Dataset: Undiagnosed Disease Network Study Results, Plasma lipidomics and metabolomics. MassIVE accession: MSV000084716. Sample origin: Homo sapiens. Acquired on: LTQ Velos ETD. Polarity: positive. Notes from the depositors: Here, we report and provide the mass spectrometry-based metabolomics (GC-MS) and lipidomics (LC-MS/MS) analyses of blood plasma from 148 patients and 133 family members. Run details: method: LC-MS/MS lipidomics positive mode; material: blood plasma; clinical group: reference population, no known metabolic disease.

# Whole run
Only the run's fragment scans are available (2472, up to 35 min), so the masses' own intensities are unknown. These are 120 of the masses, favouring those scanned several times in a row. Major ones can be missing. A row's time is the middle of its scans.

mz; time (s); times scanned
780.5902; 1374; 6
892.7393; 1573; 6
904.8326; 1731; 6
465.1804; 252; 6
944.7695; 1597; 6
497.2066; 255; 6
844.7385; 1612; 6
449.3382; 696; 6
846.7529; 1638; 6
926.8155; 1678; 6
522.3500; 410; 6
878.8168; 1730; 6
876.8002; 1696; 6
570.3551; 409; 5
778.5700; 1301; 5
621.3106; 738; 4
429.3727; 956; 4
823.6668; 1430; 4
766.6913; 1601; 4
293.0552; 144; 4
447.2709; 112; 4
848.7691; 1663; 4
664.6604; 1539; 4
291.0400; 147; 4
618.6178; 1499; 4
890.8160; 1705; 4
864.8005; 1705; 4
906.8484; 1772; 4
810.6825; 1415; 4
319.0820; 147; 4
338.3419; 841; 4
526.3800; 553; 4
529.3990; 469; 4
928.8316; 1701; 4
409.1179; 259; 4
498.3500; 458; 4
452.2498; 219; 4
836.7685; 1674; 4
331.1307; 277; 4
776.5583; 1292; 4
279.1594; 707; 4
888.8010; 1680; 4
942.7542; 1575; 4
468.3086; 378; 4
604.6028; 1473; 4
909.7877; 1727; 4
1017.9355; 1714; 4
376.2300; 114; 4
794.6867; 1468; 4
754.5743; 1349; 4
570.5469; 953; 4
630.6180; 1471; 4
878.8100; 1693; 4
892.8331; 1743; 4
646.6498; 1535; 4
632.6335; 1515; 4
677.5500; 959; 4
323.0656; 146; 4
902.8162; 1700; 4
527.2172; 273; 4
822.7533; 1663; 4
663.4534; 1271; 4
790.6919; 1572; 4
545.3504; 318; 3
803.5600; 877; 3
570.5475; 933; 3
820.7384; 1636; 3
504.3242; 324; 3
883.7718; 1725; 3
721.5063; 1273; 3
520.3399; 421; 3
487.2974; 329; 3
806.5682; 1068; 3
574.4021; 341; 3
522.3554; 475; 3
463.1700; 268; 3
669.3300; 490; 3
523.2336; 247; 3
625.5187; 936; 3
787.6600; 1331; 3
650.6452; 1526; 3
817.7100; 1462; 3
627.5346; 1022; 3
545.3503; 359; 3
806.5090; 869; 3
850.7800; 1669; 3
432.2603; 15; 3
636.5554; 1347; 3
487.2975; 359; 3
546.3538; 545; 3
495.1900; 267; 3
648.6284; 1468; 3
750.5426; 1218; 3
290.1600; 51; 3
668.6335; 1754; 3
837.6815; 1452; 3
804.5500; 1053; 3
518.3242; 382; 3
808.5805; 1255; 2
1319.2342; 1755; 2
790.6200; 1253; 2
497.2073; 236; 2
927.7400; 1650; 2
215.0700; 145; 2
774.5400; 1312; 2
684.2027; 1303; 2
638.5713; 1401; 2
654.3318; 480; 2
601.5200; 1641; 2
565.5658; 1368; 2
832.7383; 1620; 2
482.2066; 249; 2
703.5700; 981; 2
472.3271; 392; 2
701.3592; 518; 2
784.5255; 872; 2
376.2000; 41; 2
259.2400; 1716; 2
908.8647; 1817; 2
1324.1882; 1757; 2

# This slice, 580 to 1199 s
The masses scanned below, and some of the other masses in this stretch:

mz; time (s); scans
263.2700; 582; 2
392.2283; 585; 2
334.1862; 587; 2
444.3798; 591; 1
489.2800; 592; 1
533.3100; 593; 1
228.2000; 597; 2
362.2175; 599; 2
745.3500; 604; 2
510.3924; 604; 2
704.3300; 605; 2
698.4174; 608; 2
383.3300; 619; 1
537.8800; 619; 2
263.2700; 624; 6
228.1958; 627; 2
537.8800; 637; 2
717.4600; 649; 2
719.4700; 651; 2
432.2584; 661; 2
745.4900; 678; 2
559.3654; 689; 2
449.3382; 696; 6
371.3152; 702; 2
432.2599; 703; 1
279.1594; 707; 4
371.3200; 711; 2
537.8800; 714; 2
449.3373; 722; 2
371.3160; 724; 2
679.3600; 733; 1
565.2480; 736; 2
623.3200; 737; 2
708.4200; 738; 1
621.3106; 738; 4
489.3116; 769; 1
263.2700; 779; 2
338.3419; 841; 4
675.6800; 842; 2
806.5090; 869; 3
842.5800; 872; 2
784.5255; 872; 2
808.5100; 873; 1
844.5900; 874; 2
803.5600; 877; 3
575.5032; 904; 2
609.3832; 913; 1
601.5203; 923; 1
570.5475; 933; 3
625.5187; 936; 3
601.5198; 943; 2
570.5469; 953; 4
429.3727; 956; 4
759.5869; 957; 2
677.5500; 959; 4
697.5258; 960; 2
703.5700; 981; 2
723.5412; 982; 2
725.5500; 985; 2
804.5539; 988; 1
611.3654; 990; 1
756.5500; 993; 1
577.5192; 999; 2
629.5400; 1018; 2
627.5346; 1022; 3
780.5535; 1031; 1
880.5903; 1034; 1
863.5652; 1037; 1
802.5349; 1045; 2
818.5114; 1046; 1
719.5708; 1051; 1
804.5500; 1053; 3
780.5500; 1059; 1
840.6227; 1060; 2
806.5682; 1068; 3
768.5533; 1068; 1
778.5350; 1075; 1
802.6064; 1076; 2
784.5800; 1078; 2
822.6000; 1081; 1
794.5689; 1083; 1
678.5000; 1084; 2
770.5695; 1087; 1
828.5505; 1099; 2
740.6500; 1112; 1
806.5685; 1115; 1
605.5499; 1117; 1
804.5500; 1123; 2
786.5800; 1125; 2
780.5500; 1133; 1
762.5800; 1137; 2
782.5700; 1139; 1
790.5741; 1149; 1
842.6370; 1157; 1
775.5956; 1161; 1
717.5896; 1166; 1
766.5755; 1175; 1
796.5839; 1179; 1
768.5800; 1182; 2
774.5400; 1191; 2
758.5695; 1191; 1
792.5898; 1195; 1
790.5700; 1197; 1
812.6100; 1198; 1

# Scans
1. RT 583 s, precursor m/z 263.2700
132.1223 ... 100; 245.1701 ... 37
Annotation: Ion formula probably C14H35N2O2+. A better scan would help confirm this. Much of the strong signal is not assigned to this ion.

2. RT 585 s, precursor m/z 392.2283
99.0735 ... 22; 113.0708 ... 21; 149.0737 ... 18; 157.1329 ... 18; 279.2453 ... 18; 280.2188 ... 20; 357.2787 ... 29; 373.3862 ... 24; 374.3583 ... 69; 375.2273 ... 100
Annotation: Ion formula probably C18H34NO8+. A better scan would help confirm this.

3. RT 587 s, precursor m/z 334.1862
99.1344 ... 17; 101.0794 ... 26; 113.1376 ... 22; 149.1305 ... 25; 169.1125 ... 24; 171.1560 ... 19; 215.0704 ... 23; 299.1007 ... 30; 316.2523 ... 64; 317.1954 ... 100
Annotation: Composition C15H28NO7+; not identified further. A better scan would help confirm this.

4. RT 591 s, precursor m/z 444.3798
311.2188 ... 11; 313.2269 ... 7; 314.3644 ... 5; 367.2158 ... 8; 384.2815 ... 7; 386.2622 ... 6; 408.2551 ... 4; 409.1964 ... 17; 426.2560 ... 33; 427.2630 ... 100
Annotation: Reads as siloxane background ion. A better scan would help confirm this. Estimated probability 0.93.

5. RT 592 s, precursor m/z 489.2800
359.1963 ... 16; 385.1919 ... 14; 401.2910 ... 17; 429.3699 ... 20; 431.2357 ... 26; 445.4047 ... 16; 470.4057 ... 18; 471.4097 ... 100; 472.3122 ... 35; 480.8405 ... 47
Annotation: Ion formula probably C26H42NaO7+. A better scan would help confirm this.

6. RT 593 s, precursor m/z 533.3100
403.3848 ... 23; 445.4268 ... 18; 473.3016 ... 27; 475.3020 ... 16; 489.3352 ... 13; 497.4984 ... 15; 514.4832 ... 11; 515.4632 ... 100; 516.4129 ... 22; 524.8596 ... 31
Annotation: Ion formula probably C28H46NaO8+. A better scan would help confirm this.

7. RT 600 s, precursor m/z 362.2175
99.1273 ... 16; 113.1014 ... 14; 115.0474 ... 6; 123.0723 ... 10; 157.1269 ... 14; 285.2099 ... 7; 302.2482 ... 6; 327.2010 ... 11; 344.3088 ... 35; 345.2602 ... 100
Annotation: Composition C17H32NO7+; not identified further. A better scan would help confirm this.

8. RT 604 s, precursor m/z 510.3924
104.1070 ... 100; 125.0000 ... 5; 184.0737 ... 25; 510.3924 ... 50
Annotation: Likely the lipid LPC O-18:0 (C26H56NO6P, [M+H]+). Estimated probability 0.76.
Assigned peaks: m/z 104.1070 C5H14NO+ | m/z 125.0000 C2H6O4P+ | m/z 184.0737 C5H15NO4P+ | m/z 510.3924 C26H57NO6P+ (precursor)

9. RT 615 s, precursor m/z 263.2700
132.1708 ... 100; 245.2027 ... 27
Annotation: Ion formula probably C14H35N2O2+. A better scan would help confirm this. Much of the strong signal is not assigned to this ion.

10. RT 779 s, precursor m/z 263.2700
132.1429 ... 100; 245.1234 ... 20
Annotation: Ion formula probably C14H35N2O2+. A better scan would help confirm this. Much of the strong signal is not assigned to this ion.

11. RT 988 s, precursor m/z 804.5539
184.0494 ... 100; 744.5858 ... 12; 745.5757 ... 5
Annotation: Ion formula probably C46H79NO8P+. A better scan would help confirm this. Estimated probability 0.72.

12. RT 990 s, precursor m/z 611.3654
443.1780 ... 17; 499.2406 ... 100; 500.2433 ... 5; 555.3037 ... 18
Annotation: Ion formula probably C40H52O3P+. Estimated probability 0.66. Likely class: Benzene and substituted derivatives.
Assigned peaks: m/z 443.1780 C28H28O3P+ (C12H24 lost) | m/z 499.2406 C32H36O3P+ (C8H16 lost) | m/z 555.3037 C36H44O3P+ (C4H8 lost)
Chance of each structure for C40H51O3P [M+H]+: 0.10 CC(C)(C)c1ccc(OP(Oc2ccc(-c3ccccc3)cc2)Oc2ccc(C(C)(C)C)cc2C(C)(C)C)c(C(C)(C)C)c1 (in silico) | 0.90 something else

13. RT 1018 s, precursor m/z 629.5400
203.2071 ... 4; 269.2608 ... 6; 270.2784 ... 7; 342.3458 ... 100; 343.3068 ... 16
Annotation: Ion formula probably C41H71O4+. What was isolated is the M+2 isotope of that ion.

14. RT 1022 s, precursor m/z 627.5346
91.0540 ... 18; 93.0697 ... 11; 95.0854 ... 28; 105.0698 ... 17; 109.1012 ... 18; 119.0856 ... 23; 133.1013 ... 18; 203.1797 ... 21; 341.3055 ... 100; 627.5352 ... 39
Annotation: Ion formula probably C41H71O4+.
Assigned peaks: m/z 91.0540 C7H7+ | m/z 93.0697 C7H9+ | m/z 95.0854 C7H11+ | m/z 105.0698 C8H9+ | m/z 109.1012 C8H13+ | m/z 119.0856 C9H11+ | m/z 133.1013 C10H13+ | m/z 203.1797 C15H23+ | m/z 341.3055 C21H41O3+ | m/z 627.5352 C41H71O4+ (precursor)

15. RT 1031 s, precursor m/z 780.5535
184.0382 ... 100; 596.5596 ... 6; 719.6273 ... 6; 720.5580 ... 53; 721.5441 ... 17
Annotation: Composition C44H79NO8P+; not identified further. A better scan would help confirm this.

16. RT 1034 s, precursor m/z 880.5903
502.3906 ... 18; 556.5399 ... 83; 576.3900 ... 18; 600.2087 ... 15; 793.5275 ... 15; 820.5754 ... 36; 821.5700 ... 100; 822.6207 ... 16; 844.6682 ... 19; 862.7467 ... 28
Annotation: Ion formula probably C45H87NO13P+. A better scan would help confirm this.

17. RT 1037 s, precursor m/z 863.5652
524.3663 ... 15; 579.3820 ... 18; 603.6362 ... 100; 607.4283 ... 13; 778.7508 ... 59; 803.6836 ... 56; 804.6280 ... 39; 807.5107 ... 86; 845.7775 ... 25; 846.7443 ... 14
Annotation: Ion formula probably C45H84O13P+. A better scan would help confirm this. Much of the strong signal is not assigned to this ion.

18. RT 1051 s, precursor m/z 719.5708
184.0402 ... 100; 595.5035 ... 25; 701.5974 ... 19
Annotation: Likely formula C39H79N2O7P ([M+H]+, ion C39H80N2O7P+). A better scan would help confirm this. Estimated probability 0.73.
Assigned peaks: m/z 184.0402 C11H6NO2+

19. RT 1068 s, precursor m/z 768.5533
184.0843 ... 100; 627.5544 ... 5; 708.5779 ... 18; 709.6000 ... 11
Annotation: Ion formula probably C43H79NO8P+.

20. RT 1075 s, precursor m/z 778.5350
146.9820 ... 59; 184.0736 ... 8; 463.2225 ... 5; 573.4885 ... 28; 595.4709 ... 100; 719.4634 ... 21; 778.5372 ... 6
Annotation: Ion formula probably C42H78NNaO8P+. Estimated probability 0.51. Likely class: Glycerophospholipids.
Assigned peaks: m/z 146.9820 C2H5NaO4P+ | m/z 463.2225 C23H37NaO6P+ | m/z 719.4634 C39H69NaO8P+ (C3H9N lost) | m/z 778.5372 C42H78NNaO8P+ (precursor)

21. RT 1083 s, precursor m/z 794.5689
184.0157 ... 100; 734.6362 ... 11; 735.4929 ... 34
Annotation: Likely formula C45H80NO8P ([M+H]+, ion C45H81NO8P+). A better scan would help confirm this. Estimated probability 0.75.
Assigned peaks: m/z 184.0157 C7H7NO3P+ | m/z 735.4929 C42H72O8P+ (C3H9N lost)

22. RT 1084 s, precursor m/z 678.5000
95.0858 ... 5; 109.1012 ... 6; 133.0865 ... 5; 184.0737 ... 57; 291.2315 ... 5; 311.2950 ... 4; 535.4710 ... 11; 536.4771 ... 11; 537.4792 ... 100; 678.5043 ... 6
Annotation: Low-mass fragments fit 133.0865 C6H13O3+, 109.1012 C8H13+.

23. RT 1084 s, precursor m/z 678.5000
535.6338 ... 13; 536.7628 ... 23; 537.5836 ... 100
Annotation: Reads as inorganic or metal-containing ion. A better scan would help confirm this. Estimated probability 0.78.

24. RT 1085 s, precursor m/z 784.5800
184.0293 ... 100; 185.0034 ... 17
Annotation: Ion formula probably C44H83NO8P+. A better scan would help confirm this. Estimated probability 0.54.
Assigned peaks: m/z 184.0293 C8H9O3P+•

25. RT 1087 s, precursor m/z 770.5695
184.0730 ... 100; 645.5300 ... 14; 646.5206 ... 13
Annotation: Ion formula probably C43H81NO8P+.
Assigned peaks: m/z 184.0730 C5H15NO4P+ | m/z 646.5206 C36H73NO6P+ (C7H8O2 lost)

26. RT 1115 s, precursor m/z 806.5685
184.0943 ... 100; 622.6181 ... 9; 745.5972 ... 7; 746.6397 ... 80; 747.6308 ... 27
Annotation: Ion formula probably C46H81NO8P+. A better scan would help confirm this.

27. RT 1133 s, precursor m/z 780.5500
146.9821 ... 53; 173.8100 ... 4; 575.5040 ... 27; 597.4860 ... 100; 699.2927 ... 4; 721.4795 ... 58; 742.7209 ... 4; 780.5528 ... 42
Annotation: Likely formula C42H80NO8P ([M+Na]+, ion C42H80NNaO8P+). Estimated probability 0.81. Likely class: Glycerophospholipids.
Assigned peaks: m/z 146.9821 C2H5NaO4P+ | m/z 721.4795 C39H71NaO8P+ (C3H9N lost) | m/z 780.5528 C42H80NNaO8P+ (precursor)

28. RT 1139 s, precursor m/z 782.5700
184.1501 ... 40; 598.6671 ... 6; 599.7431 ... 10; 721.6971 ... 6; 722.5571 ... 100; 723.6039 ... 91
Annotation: Ion formula probably C44H81NO8P+.

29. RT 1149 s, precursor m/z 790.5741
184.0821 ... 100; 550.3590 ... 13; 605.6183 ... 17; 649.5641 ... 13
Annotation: Ion formula probably C46H81NO7P+.

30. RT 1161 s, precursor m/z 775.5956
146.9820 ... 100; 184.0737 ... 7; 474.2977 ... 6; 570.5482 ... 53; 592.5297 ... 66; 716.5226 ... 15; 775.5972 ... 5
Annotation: Ion formula probably C42H84N2O8P+. Estimated probability 0.80. Likely class: Glycerophospholipids. A better scan would help confirm this.
Assigned peaks: m/z 184.0737 C5H15NO4P+ | m/z 474.2977 C24H45NO6P+ | m/z 592.5297 C37H70NO4+ (C5H14NO4P lost) | m/z 716.5226 C39H75NO8P+ (C3H9N lost) | m/z 775.5972 C42H84N2O8P+ (precursor)

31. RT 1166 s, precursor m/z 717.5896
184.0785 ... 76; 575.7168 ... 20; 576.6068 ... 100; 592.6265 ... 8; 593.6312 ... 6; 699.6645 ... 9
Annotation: Likely formula C40H81N2O6P ([M+H]+, ion C40H82N2O6P+). Estimated probability 0.83.
Assigned peaks: m/z 576.6068 C39H78NO+ (CH4NO5P lost)

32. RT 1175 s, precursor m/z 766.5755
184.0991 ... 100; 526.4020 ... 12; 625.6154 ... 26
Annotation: Ion formula probably C44H81NO7P+. A better scan would help confirm this. Much of the strong signal is not assigned to this ion.

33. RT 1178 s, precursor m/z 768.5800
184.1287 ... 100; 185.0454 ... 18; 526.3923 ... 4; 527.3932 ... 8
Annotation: Ion formula probably C44H81NO7P+. What was isolated is the M+2 isotope of that ion.

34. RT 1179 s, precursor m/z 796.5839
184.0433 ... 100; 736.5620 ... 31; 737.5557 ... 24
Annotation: Likely formula C45H82NO8P ([M+H]+, ion C45H83NO8P+). Estimated probability 0.72.
Assigned peaks: m/z 736.5620 C43H79NO6P+ (C2H4O2 lost)

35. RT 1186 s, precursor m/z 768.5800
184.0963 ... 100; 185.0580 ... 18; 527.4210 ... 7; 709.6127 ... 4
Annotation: Tentatively the lipid PC 36:3 (C44H82NO8P, [M+H-H2O]+). What was isolated is the M+2 isotope of that ion. Estimated probability 0.54.

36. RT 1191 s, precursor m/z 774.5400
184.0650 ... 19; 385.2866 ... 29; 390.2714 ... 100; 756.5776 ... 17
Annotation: Ion formula probably C45H77NO7P+. A better scan would help confirm this.

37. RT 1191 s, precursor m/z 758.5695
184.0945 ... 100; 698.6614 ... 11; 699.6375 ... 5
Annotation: Composition C42H81NO8P+; not identified further. A better scan would help confirm this.

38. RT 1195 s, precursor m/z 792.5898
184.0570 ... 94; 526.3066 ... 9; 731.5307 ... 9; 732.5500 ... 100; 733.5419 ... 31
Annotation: Ion formula probably C46H83NO7P+. A better scan would help confirm this.

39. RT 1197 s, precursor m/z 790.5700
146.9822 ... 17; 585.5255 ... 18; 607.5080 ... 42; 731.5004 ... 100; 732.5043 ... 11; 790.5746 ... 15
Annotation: Likely formula C44H82NO7P ([M+Na]+, ion C44H82NNaO7P+). Estimated probability 0.74. Likely class: Glycerophospholipids.
Assigned peaks: m/z 146.9822 C2H5NaO4P+ | m/z 585.5255 C39H69O3+ | m/z 731.5004 C41H73NaO7P+ (C3H9N lost) | m/z 790.5746 C44H82NNaO7P+ (precursor)

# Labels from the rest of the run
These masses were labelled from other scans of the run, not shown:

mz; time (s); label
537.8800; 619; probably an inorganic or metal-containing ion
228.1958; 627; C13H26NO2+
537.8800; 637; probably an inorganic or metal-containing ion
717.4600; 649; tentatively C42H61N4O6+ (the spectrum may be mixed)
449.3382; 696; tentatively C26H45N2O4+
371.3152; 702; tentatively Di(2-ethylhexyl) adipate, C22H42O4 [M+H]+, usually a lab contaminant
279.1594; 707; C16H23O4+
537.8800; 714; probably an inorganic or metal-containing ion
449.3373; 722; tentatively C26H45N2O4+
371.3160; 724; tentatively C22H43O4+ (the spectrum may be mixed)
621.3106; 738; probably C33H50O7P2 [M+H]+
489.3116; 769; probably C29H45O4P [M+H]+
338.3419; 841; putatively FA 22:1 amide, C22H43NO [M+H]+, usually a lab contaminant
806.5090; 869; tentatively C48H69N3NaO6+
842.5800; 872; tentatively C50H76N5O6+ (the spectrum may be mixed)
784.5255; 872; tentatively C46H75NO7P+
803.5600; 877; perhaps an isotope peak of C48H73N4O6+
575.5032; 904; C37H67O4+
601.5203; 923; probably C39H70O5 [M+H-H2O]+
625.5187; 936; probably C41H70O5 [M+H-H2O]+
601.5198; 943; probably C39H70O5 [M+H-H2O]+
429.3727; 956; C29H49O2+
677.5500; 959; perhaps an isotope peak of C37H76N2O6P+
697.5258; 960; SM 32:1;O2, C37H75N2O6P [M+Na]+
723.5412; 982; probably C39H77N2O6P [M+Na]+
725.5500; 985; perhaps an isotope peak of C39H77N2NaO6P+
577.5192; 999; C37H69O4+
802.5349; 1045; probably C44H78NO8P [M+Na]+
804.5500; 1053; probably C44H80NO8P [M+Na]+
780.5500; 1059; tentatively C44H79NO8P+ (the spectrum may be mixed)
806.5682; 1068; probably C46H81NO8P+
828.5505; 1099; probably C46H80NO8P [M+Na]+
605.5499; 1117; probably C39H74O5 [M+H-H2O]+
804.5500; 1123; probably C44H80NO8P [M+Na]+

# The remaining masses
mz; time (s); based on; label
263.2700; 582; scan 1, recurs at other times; tentatively C14H35N2O2+ (the spectrum may be mixed) (perhaps background, or a peak's tail)
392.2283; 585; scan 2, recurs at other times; tentatively C18H34NO8+ (perhaps background, or a peak's tail)
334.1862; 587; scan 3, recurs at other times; probably C15H28NO7+ (perhaps background, or a peak's tail)
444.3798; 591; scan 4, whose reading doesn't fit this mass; not assigned
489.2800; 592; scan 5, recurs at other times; tentatively C26H42NaO7+ (perhaps background, or a peak's tail)
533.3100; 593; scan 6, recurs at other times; tentatively C28H46NaO8+ (perhaps background, or a peak's tail)
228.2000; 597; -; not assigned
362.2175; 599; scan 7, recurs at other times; probably C17H32NO7+ (perhaps background, or a peak's tail)
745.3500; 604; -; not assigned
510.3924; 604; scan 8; likely LPC O-18:0, C26H56NO6P [M+H]+
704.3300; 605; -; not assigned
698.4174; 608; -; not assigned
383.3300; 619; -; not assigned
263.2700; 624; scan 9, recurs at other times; tentatively C14H35N2O2+ (the spectrum may be mixed) (perhaps background, or a peak's tail)
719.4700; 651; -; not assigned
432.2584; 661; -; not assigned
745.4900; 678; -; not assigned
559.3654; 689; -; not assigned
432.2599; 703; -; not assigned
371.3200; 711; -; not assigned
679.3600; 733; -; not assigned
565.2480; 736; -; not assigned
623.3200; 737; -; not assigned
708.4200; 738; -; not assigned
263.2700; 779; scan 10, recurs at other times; tentatively C14H35N2O2+ (the spectrum may be mixed) (perhaps background, or a peak's tail)
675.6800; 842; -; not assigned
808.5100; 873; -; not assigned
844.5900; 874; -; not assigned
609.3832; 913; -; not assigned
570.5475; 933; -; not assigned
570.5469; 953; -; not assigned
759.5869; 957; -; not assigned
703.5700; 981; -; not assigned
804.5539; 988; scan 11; tentatively C46H79NO8P+
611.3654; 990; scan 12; tentatively C40H52O3P+
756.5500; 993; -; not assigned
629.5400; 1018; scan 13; perhaps an isotope peak of C41H71O4+
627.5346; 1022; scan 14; tentatively C41H71O4+
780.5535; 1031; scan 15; probably C44H79NO8P+
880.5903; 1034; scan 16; tentatively C45H87NO13P+
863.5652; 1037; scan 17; tentatively C45H84O13P+ (the spectrum may be mixed)
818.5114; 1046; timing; probably [M+K]+ of the molecule that gives 802.5349 (C44H78NO8P)
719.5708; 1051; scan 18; probably C39H79N2O7P [M+H]+
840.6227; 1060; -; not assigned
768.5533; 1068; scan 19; tentatively C43H79NO8P+
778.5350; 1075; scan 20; tentatively C42H78NNaO8P+
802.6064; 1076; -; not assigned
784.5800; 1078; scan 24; tentatively C44H83NO8P+
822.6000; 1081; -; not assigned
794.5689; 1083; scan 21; probably C45H80NO8P [M+H]+
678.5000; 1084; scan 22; not assigned
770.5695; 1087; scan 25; tentatively C43H81NO8P+
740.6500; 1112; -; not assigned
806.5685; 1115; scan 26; tentatively C46H81NO8P+
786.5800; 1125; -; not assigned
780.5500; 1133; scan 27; probably C42H80NO8P [M+Na]+
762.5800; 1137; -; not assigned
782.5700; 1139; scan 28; tentatively C44H81NO8P+
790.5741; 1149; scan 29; tentatively C46H81NO7P+
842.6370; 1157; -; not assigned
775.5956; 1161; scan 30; tentatively C42H84N2O8P+
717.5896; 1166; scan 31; probably C40H81N2O6P [M+H]+
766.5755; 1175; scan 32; tentatively C44H81NO7P+ (the spectrum may be mixed)
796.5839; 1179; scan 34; probably C45H82NO8P [M+H]+
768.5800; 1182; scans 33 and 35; perhaps an isotope peak of C44H81NO7P+
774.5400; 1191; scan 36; tentatively C45H77NO7P+
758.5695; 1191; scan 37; probably C42H81NO8P+
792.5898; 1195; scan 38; tentatively C46H83NO7P+
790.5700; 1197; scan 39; probably C44H82NO7P [M+Na]+
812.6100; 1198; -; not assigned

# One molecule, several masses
- At 1045 s, 2 masses probably come from one molecule, C44H78NO8P: 802.5349 [M+Na]+ and 818.5114 [M+K]+.